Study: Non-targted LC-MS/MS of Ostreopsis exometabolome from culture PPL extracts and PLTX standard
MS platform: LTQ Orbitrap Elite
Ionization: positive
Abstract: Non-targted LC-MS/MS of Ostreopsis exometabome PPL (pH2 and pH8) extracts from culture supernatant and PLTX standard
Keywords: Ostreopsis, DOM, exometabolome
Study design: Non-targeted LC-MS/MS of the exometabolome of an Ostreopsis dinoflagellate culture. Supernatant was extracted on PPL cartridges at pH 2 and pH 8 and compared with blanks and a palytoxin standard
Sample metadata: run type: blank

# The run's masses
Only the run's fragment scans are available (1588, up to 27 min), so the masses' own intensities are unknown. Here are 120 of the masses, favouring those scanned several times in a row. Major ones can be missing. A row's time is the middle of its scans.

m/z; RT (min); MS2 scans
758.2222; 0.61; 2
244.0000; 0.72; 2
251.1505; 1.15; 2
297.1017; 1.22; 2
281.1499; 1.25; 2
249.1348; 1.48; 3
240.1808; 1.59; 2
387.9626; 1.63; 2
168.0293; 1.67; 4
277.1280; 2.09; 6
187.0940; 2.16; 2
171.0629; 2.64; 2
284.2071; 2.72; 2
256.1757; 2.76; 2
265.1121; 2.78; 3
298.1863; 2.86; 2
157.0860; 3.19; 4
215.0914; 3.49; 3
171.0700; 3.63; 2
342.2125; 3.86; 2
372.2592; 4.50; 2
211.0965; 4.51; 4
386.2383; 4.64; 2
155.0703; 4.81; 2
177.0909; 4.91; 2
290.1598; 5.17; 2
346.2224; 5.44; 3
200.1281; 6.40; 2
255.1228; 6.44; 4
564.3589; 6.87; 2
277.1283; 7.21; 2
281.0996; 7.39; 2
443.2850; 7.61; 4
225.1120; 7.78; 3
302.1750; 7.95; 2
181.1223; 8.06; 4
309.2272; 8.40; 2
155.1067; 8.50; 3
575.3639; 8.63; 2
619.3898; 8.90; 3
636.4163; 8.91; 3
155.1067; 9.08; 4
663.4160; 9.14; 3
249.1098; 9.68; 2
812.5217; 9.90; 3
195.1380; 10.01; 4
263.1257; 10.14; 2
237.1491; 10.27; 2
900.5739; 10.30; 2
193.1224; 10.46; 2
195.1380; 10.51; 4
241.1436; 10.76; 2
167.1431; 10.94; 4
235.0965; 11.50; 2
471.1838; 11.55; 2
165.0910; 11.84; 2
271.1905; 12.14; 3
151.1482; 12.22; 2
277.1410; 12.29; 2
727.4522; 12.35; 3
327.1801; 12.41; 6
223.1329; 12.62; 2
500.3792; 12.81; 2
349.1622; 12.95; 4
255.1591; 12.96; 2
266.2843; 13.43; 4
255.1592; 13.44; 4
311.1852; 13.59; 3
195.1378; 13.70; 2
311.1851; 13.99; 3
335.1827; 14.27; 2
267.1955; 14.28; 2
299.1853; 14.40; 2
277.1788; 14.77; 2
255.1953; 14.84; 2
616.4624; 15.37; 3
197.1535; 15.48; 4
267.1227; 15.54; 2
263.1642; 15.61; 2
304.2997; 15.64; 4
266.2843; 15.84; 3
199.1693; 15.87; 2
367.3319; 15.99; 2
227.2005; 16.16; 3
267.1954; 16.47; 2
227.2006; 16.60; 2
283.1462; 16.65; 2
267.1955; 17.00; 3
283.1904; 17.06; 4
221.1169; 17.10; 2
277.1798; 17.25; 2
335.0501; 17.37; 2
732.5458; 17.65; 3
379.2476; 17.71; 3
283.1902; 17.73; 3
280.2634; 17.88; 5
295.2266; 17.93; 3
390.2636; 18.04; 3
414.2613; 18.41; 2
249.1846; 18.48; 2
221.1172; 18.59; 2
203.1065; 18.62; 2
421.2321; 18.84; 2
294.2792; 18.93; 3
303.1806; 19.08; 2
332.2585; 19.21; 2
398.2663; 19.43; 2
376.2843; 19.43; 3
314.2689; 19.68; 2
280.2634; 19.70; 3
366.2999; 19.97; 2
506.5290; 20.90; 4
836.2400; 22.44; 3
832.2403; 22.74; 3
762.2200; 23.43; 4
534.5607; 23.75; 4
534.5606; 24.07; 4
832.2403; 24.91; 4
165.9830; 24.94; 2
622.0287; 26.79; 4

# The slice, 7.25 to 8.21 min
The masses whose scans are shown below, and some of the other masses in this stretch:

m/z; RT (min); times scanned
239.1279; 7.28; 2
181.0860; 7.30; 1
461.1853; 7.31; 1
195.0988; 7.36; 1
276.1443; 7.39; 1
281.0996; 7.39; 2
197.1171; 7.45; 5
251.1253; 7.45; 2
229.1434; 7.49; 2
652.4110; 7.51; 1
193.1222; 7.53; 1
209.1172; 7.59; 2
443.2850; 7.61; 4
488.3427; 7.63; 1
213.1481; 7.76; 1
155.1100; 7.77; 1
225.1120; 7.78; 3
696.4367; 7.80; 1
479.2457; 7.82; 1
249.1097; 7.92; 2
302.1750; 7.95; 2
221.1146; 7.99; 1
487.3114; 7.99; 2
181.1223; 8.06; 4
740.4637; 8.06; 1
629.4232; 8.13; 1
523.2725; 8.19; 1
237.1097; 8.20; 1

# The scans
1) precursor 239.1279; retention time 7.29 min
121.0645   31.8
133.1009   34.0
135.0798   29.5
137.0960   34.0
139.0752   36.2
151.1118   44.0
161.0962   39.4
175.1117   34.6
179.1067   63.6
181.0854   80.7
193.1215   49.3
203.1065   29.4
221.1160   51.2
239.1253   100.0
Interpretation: C13H19O4+; most likely C13H18O4 as [M+H]+. No structure assigned. This scan alone may not settle the call. Estimated probability 0.89.
Peaks: 239.1253 = precursor; 221.1160 = C13H17O3+ loss of H2O; 203.1065 = C13H15O2+ loss of 2 H2O; 193.1215 = C12H17O2+ loss of CH2O2; 181.0854 = C10H13O3+ loss of C3H6O; 179.1067 = C11H15O2+ loss of C2H4O2; 175.1117 = C12H15O+ loss of CH2O2 + H2O; 161.0962 = C11H13O+ loss of C2H6O3; 151.1118 = C10H15O+ loss of C3H4O3; 139.0752 = C8H11O2+; 137.0960 = C9H13O+; 135.0798 = C9H11O+; 133.1009 = C10H13+; 121.0645 = C8H9O+

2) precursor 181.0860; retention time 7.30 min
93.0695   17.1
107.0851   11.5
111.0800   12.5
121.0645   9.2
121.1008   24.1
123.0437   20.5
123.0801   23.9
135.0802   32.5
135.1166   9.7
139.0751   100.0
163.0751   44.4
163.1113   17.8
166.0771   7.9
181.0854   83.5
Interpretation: The ion is C10H13O3+. Estimated probability 1.00.
Peaks: 181.0854 = precursor; 163.0751 = C10H11O2+ loss of H2O; 139.0751 = C8H11O2+ loss of C2H2O; 135.0802 = C9H11O+ loss of CH2O2; 123.0801 = C8H11O+ loss of C2H2O2; 123.0437 = C7H7O2+ loss of C3H6O; 121.0645 = C8H9O+ loss of C2H4O2; 111.0800 = C7H11O+ loss of C3H2O2; 107.0851 = C8H11+ loss of C2H2O3; 93.0695 = C7H9+ loss of C3H4O3

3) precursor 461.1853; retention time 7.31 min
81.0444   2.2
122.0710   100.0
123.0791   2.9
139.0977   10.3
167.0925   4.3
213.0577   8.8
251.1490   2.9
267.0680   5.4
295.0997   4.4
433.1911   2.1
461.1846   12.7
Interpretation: Ranked ion formulas (unconfirmed): C22H29N4O5S+, score 0.60. If right, neutral C22H28N4O5S, [M+H]+. If C22H29N4O5S+: assigned ions: 267.0680 C13H15O4S+, 213.0577 C10H13O3S+, 167.0925 C7H11N4O+, 139.0977 C6H11N4+, 122.0710 C6H8N3+.

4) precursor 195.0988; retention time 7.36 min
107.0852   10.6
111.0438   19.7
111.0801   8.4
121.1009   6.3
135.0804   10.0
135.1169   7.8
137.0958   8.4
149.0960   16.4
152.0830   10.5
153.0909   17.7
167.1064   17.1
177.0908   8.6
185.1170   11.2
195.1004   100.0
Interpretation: By mass alone: 111.0801 C7H11O+.

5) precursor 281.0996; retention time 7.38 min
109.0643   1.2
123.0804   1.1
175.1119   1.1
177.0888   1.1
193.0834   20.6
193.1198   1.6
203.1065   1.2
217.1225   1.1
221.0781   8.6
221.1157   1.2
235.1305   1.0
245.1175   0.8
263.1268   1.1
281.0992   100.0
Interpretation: C12H18NaO6+; most likely C12H18O6 as [M+Na]+. No structure assigned. Estimated probability 0.88.
Peaks: 281.0992 = precursor; 221.0781 = C10H14NaO4+ loss of C2H4O2; 193.1198 = C10H18NaO2+ loss of C2O4; 193.0834 = C9H14NaO3+ loss of C3H4O3; 177.0888 = C9H14NaO2+; 123.0804 = C8H11O+; 109.0643 = C7H9O+

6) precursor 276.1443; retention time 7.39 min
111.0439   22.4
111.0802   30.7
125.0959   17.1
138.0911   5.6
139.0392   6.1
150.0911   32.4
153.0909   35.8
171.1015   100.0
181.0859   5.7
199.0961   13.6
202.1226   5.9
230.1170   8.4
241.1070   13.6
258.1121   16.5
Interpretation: Comes out with scan 5, and together they fit one molecule, C12H18O6, as [M+Na]+ there and [M+NH4]+ here. So this ion is probably C12H22NO6+.
Peaks: 241.1070 = C12H17O5+ loss of H2O + NH3; 199.0961 = C10H15O4+ loss of C2H7NO2; 181.0859 = C10H13O3+; 171.1015 = C9H15O3+; 153.0909 = C9H13O2+; 150.0911 = C9H12NO+; 139.0392 = C7H7O3+; 125.0959 = C8H13O+; 111.0802 = C7H11O+; 111.0439 = C6H7O2+

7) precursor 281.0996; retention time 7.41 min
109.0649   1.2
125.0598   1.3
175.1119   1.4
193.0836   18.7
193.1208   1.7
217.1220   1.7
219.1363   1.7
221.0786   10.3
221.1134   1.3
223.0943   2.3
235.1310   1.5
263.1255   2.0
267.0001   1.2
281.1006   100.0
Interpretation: C12H18NaO6+; most likely C12H18O6 as [M+Na]+. No structure assigned. Estimated probability 0.88.
Peaks: 281.1006 = precursor; 223.0943 = C10H16NaO4+ loss of C2H2O2; 221.0786 = C10H14NaO4+ loss of C2H4O2; 193.0836 = C9H14NaO3+ loss of C3H4O3; 125.0598 = C7H9O2+; 109.0649 = C7H9O+

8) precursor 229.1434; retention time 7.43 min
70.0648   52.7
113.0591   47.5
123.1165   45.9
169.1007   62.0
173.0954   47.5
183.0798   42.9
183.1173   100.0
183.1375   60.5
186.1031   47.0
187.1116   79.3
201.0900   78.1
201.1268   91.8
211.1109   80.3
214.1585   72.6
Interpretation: Precursor loses CH2O2 to 183.1375. By mass alone: 123.1165 C9H15+, 70.0648 C4H8N+. Often a marker: 70.0648 (proline immonium); isomers are possible.

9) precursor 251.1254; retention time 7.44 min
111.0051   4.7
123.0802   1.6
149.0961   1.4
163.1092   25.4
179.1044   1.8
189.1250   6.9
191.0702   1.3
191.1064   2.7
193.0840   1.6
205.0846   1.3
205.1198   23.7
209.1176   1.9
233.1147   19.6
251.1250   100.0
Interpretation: C12H20NaO4+; most likely C12H20O4 as [M+Na]+. No structure assigned. Estimated probability 0.79.
Peaks: 251.1250 = precursor; 233.1147 = C12H18NaO3+ loss of H2O; 209.1176 = C12H17O3+; 205.1198 = C11H18NaO2+ loss of CH2O2; 193.0840 = C9H14NaO3+ loss of C3H6O; 191.1064 = C12H15O2+; 189.1250 = C11H18NaO+ loss of CH2O3; 179.1044 = C9H16NaO2+ loss of C3H4O2; 163.1092 = C9H16NaO+ loss of C3H4O3; 149.0961 = C10H13O+; 123.0802 = C8H11O+; 111.0051 = C3H4NaO3+

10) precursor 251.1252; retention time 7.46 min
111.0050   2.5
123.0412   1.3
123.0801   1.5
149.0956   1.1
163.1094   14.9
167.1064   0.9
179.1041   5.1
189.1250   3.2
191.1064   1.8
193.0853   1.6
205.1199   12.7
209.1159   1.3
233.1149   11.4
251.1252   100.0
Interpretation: C12H20NaO4+; most likely C12H20O4 as [M+Na]+. No structure assigned. Estimated probability 0.79.
Peaks: 251.1252 = precursor; 233.1149 = C12H18NaO3+ loss of H2O; 209.1159 = C12H17O3+; 205.1199 = C11H18NaO2+ loss of CH2O2; 191.1064 = C12H15O2+; 189.1250 = C11H18NaO+ loss of CH2O3; 179.1041 = C9H16NaO2+ loss of C3H4O2; 167.1064 = C10H15O2+ loss of C2H5NaO2; 163.1094 = C9H16NaO+ loss of C3H4O3; 149.0956 = C10H13O+; 123.0801 = C8H11O+; 123.0412 = C5H8NaO2+; 111.0050 = C3H4NaO3+

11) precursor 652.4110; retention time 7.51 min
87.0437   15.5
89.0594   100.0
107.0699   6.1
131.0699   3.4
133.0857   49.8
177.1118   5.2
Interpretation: Tentative: HO-PEG14-OH (C28H58O15, [M+NH4]+), C(CO)OCCOCCOCCOCCOCCOCCOCCOCCOCCOCCOCCOCCOCCO, or a close isomer.
Peaks: 177.1118 = C8H17O4+; 133.0857 = C6H13O3+; 131.0699 = C6H11O3+; 89.0594 = C4H9O2+; 87.0437 = C4H7O2+

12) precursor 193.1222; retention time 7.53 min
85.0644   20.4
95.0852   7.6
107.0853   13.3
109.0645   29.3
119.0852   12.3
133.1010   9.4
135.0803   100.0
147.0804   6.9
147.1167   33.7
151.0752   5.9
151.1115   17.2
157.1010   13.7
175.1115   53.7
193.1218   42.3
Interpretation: The ion is C12H17O2+. Estimated probability 1.00.
Peaks: 193.1218 = precursor; 175.1115 = C12H15O+ loss of H2O; 157.1010 = C12H13+ loss of 2 H2O; 151.1115 = C10H15O+ loss of C2H2O; 151.0752 = C9H11O2+ loss of C3H6; 147.1167 = C11H15+ loss of CH2O2; 147.0804 = C10H11O+ loss of C2H6O; 135.0803 = C9H11O+ loss of C3H6O; 133.1010 = C10H13+ loss of C2H4O2; 119.0852 = C9H11+ loss of C3H6O2; 109.0645 = C7H9O+ loss of C5H8O; 107.0853 = C8H11+ loss of C4H6O2; 95.0852 = C7H11+ loss of C5H6O2; 85.0644 = C5H9O+

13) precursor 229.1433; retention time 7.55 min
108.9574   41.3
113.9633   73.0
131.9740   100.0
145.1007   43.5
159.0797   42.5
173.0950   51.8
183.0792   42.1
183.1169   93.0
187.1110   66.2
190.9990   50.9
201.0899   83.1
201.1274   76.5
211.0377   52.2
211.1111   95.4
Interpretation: Comes out with scan 9, and the two masses fit one molecule, C12H20O4, as [M+Na]+ there and [M+H]+ here. From this scan alone: No annotation.

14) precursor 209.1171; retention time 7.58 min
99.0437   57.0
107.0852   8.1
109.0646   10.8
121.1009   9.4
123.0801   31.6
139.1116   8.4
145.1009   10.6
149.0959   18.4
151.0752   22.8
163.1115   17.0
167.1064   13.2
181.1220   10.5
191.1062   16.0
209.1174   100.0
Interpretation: The ion is C12H17O3+. Estimated probability 1.00.
Peaks: 209.1174 = precursor; 191.1062 = C12H15O2+ loss of H2O; 181.1220 = C11H17O2+ loss of CO; 167.1064 = C10H15O2+ loss of C2H2O; 163.1115 = C11H15O+ loss of CH2O2; 151.0752 = C9H11O2+ loss of C3H6O; 149.0959 = C10H13O+ loss of C2H4O2; 145.1009 = C11H13+ loss of CH2O2 + H2O; 139.1116 = C9H15O+ loss of C3H2O2; 123.0801 = C8H11O+ loss of C4H6O2; 121.1009 = C9H13+ loss of C3H4O3; 109.0646 = C7H9O+; 107.0852 = C8H11+; 99.0437 = C5H7O2+

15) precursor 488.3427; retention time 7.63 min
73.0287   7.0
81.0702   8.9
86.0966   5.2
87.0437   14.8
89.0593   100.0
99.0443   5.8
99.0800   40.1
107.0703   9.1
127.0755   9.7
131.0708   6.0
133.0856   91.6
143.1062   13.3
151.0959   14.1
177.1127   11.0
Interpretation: C22H50NO10+; most likely C22H46O10 as [M+NH4]+. No structure assigned. Estimated probability 0.97.
Peaks: 177.1127 = C8H17O4+; 151.0959 = C6H15O4+; 143.1062 = C8H15O2+; 133.0856 = C6H13O3+; 131.0708 = C6H11O3+; 127.0755 = C7H11O2+; 107.0703 = C4H11O3+; 99.0800 = C6H11O+; 99.0443 = C5H7O2+; 89.0593 = C4H9O2+; 87.0437 = C4H7O2+; 81.0702 = C6H9+; 73.0287 = C3H5O2+

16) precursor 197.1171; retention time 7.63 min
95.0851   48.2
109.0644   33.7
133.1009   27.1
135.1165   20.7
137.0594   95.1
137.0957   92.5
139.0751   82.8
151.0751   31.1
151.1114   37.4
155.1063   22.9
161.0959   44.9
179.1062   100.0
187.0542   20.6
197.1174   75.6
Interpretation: The ion is C11H17O3+. Estimated probability 1.00.
Peaks: 197.1174 = precursor; 179.1062 = C11H15O2+ loss of H2O; 161.0959 = C11H13O+ loss of 2 H2O; 155.1063 = C9H15O2+ loss of C2H2O; 151.1114 = C10H15O+ loss of CH2O2; 151.0751 = C9H11O2+ loss of C2H6O; 139.0751 = C8H11O2+ loss of C3H6O; 137.0957 = C9H13O+ loss of C2H4O2; 137.0594 = C8H9O2+ loss of C3H8O; 135.1165 = C10H15+ loss of CH2O3; 133.1009 = C10H13+ loss of CH2O2 + H2O; 109.0644 = C7H9O+ loss of C4H8O2; 95.0851 = C7H11+

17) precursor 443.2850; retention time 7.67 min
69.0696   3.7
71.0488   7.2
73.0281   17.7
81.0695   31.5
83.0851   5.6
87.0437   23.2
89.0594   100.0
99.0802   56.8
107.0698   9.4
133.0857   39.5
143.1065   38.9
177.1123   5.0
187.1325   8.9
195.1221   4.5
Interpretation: C20H43O10+; most likely C20H42O10 as [M+H]+. No structure assigned. Estimated probability 0.95.
Possible structures for C20H42O10 [M+H]+ (probability): CCC(CO)(COCCOCCOCCO)COCCOCCOCCOCCO (in silico) 0.08; CCC(COCCOCCO)(COCCOCCO)COCCOCCOCCO 0.07; CCC(O)COCCOCCOCCOCCOCCOCCOCCOCCO 0.04; OCCOCCOCCOCCOCCCCC(O)COCCOCCOCCO (in silico) 0.03; not listed 0.78
Peaks: 195.1221 = C8H19O5+; 187.1325 = C10H19O3+; 177.1123 = C8H17O4+; 143.1065 = C8H15O2+; 133.0857 = C6H13O3+; 107.0698 = C4H11O3+; 99.0802 = C6H11O+; 89.0594 = C4H9O2+; 87.0437 = C4H7O2+; 83.0851 = C6H11+; 81.0695 = C6H9+; 73.0281 = C3H5O2+; 71.0488 = C4H7O+

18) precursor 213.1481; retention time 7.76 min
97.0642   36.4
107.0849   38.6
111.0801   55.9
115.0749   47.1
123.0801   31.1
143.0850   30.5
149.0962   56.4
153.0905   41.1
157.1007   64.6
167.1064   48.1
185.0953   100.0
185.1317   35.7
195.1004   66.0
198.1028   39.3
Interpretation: Ion formula probably C12H21O3+. Estimated probability 0.52.
Peaks: 167.1064 = C10H15O2+ loss of C2H6O; 153.0905 = C9H13O2+ loss of C3H8O; 149.0962 = C10H13O+; 143.0850 = C11H11+; 123.0801 = C8H11O+ loss of C4H10O2; 115.0749 = C6H11O2+ loss of C6H10O; 111.0801 = C7H11O+; 107.0849 = C8H11+; 97.0642 = C6H9O+

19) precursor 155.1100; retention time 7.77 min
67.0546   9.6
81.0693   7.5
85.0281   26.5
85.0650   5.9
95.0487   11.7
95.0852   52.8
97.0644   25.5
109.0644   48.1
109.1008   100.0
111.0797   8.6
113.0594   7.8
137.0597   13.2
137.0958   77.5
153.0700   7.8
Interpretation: No annotation.

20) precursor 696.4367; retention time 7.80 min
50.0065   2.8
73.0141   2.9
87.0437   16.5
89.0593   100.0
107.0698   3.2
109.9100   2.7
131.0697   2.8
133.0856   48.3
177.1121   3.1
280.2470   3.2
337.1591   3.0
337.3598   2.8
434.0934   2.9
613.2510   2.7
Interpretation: Likely HO-PEG15-OH, OCCOCCOCCOCCOCCOCCOCCOCCOCCOCCOCCOCCOCCOCCOCCO (C30H62O16, [M+NH4]+). Estimated probability 0.88.
Possible structures for C30H62O16 [M+NH4]+ (probability): HO-PEG15-OH, OCCOCCOCCOCCOCCOCCOCCOCCOCCOCCOCCOCCOCCOCCOCCO 0.88; not listed 0.12
Peaks: 133.0856 = C6H13O3+ (piece *CCOCCOCCO); 89.0593 = C4H9O2+ (piece *CCOCCO); 87.0437 = C4H7O2+

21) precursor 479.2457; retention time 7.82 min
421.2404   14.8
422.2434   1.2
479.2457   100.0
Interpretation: C20H40NaO11+; most likely C20H40O11 as [M+Na]+. No structure assigned. Another ion of the same compound would help confirm this. Estimated probability 0.86.
Peaks: 479.2457 = precursor; 421.2404 = C18H38NaO9+ loss of C2H2O2

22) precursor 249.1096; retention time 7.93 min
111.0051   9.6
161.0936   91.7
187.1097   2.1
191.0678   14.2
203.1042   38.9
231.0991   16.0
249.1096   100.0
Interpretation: C12H18NaO4+; most likely C12H18O4 as [M+Na]+. No structure assigned. Estimated probability 0.98.
Peaks: 249.1096 = precursor; 231.0991 = C12H16NaO3+ loss of H2O; 203.1042 = C11H16NaO2+ loss of CH2O2; 191.0678 = C9H12NaO3+ loss of C3H6O; 161.0936 = C9H14NaO+ loss of C3H4O3; 111.0051 = C3H4NaO3+

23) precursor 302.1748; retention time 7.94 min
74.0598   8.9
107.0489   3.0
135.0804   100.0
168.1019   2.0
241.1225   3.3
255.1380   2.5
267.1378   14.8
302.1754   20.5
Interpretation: The ion is C18H24NO3+. Estimated probability 1.00.
Peaks: 302.1754 = precursor; 267.1378 = C18H19O2+ loss of H2O + NH3; 135.0804 = C9H11O+; 74.0598 = C3H8NO+

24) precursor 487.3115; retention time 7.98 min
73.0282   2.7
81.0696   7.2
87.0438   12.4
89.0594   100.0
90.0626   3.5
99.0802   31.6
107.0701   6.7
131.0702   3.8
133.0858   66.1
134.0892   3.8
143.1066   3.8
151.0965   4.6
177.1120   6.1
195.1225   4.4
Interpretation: The ion is C22H47O11+. Estimated probability 0.98.
Peaks: 195.1225 = C8H19O5+; 177.1120 = C8H17O4+; 151.0965 = C6H15O4+; 133.0858 = C6H13O3+; 107.0701 = C4H11O3+; 99.0802 = C6H11O+; 89.0594 = C4H9O2+; 87.0438 = C4H7O2+; 81.0696 = C6H9+

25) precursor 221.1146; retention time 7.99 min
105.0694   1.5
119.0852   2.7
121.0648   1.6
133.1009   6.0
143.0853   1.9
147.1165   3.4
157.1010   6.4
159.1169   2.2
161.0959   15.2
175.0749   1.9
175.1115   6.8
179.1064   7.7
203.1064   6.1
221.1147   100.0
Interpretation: Ion formula probably C11H18NaO3+. The call may need more than this one scan. Estimated probability 0.69.
Peaks: 221.1147 = precursor; 179.1064 = C11H15O2+; 161.0959 = C11H13O+; 147.1165 = C11H15+; 143.0853 = C11H11+; 133.1009 = C10H13+; 121.0648 = C8H9O+; 119.0852 = C9H11+; 105.0694 = C8H9+

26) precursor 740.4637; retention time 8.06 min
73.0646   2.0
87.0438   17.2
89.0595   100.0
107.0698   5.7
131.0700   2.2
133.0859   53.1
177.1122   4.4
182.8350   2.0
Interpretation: Likely HO-PEG16-OH, OCCOCCOCCOCCOCCOCCOCCOCCOCCOCCOCCOCCOCCOCCOCCOCCO (C32H66O17, [M+NH4]+). Estimated probability 0.83.
Possible structures for C32H66O17 [M+NH4]+ (probability): HO-PEG16-OH, OCCOCCOCCOCCOCCOCCOCCOCCOCCOCCOCCOCCOCCOCCOCCOCCO 0.83; not listed 0.17
Peaks: 177.1122 = C8H17O4+ (piece *CCOCCOCCOCCO); 133.0859 = C6H13O3+ (piece *CCOCCOCCO); 107.0698 = C4H11O3+ (piece *OCCOCCO); 89.0595 = C4H9O2+ (piece *CCOCCO); 87.0438 = C4H7O2+

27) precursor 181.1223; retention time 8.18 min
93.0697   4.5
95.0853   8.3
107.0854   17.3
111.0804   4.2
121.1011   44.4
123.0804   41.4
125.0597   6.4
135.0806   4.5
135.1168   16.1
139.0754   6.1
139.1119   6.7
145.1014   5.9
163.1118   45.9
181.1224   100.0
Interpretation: The ion is C11H17O2+. Estimated probability 1.00.
Peaks: 181.1224 = precursor; 163.1118 = C11H15O+ loss of H2O; 145.1014 = C11H13+ loss of 2 H2O; 139.1119 = C9H15O+ loss of C2H2O; 139.0754 = C8H11O2+ loss of C3H6; 135.1168 = C10H15+ loss of CH2O2; 135.0806 = C9H11O+ loss of C2H6O; 125.0597 = C7H9O2+ loss of C4H8; 123.0804 = C8H11O+ loss of C3H6O; 121.1011 = C9H13+ loss of C2H4O2; 111.0804 = C7H11O+ loss of C4H6O; 107.0854 = C8H11+ loss of C3H6O2; 95.0853 = C7H11+ loss of C4H6O2; 93.0697 = C7H9+ loss of C4H8O2

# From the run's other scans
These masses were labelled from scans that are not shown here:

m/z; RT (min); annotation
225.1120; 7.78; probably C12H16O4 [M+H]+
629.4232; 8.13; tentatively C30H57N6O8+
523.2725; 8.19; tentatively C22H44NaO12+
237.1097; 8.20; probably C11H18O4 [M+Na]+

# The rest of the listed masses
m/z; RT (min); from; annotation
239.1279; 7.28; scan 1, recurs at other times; probably C13H18O4 [M+H]+ (perhaps background, or a peak's tail)
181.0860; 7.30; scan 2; C10H13O3+
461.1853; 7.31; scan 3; no label
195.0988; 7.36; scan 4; no label
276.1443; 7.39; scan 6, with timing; probably [M+NH4]+ of the molecule that gives 281.0996 (C12H18O6)
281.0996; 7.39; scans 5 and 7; probably C12H18O6 [M+Na]+
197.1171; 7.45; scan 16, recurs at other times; C11H17O3+ (perhaps background, or a peak's tail)
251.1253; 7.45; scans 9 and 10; probably C12H20O4 [M+Na]+
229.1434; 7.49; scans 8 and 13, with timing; probably [M+H]+ of the molecule that gives 251.1253 (C12H20O4)
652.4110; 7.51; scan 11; tentatively HO-PEG14-OH or an isomer, C28H58O15 [M+NH4]+, usually a lab contaminant
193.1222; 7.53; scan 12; C12H17O2+
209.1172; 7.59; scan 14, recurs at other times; C12H17O3+ (perhaps background, or a peak's tail)
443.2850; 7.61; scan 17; probably C20H42O10 [M+H]+, in a PEG-type series, so probably a contaminant
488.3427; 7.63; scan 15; probably C22H46O10 [M+NH4]+
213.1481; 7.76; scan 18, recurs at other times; tentatively C12H21O3+ (perhaps background, or a peak's tail)
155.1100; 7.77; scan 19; no label
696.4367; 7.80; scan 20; likely HO-PEG15-OH, C30H62O16 [M+NH4]+, usually a lab contaminant
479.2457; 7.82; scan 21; probably C20H40O11 [M+Na]+
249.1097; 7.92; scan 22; probably C12H18O4 [M+Na]+
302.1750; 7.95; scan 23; C18H24NO3+
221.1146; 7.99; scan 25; tentatively C11H18NaO3+
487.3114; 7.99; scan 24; C22H47O11+, in a PEG-type series, so probably a contaminant
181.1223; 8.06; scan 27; C11H17O2+
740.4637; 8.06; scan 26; likely HO-PEG16-OH, C32H66O17 [M+NH4]+, usually a lab contaminant

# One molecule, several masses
- At 7.39 min, 2 masses probably come from one molecule, C12H18O6: 281.0996 [M+Na]+ and 276.1443 [M+NH4]+.
- At 7.45 min, 2 masses probably come from one molecule, C12H20O4: 251.1253 [M+Na]+ and 229.1434 [M+H]+.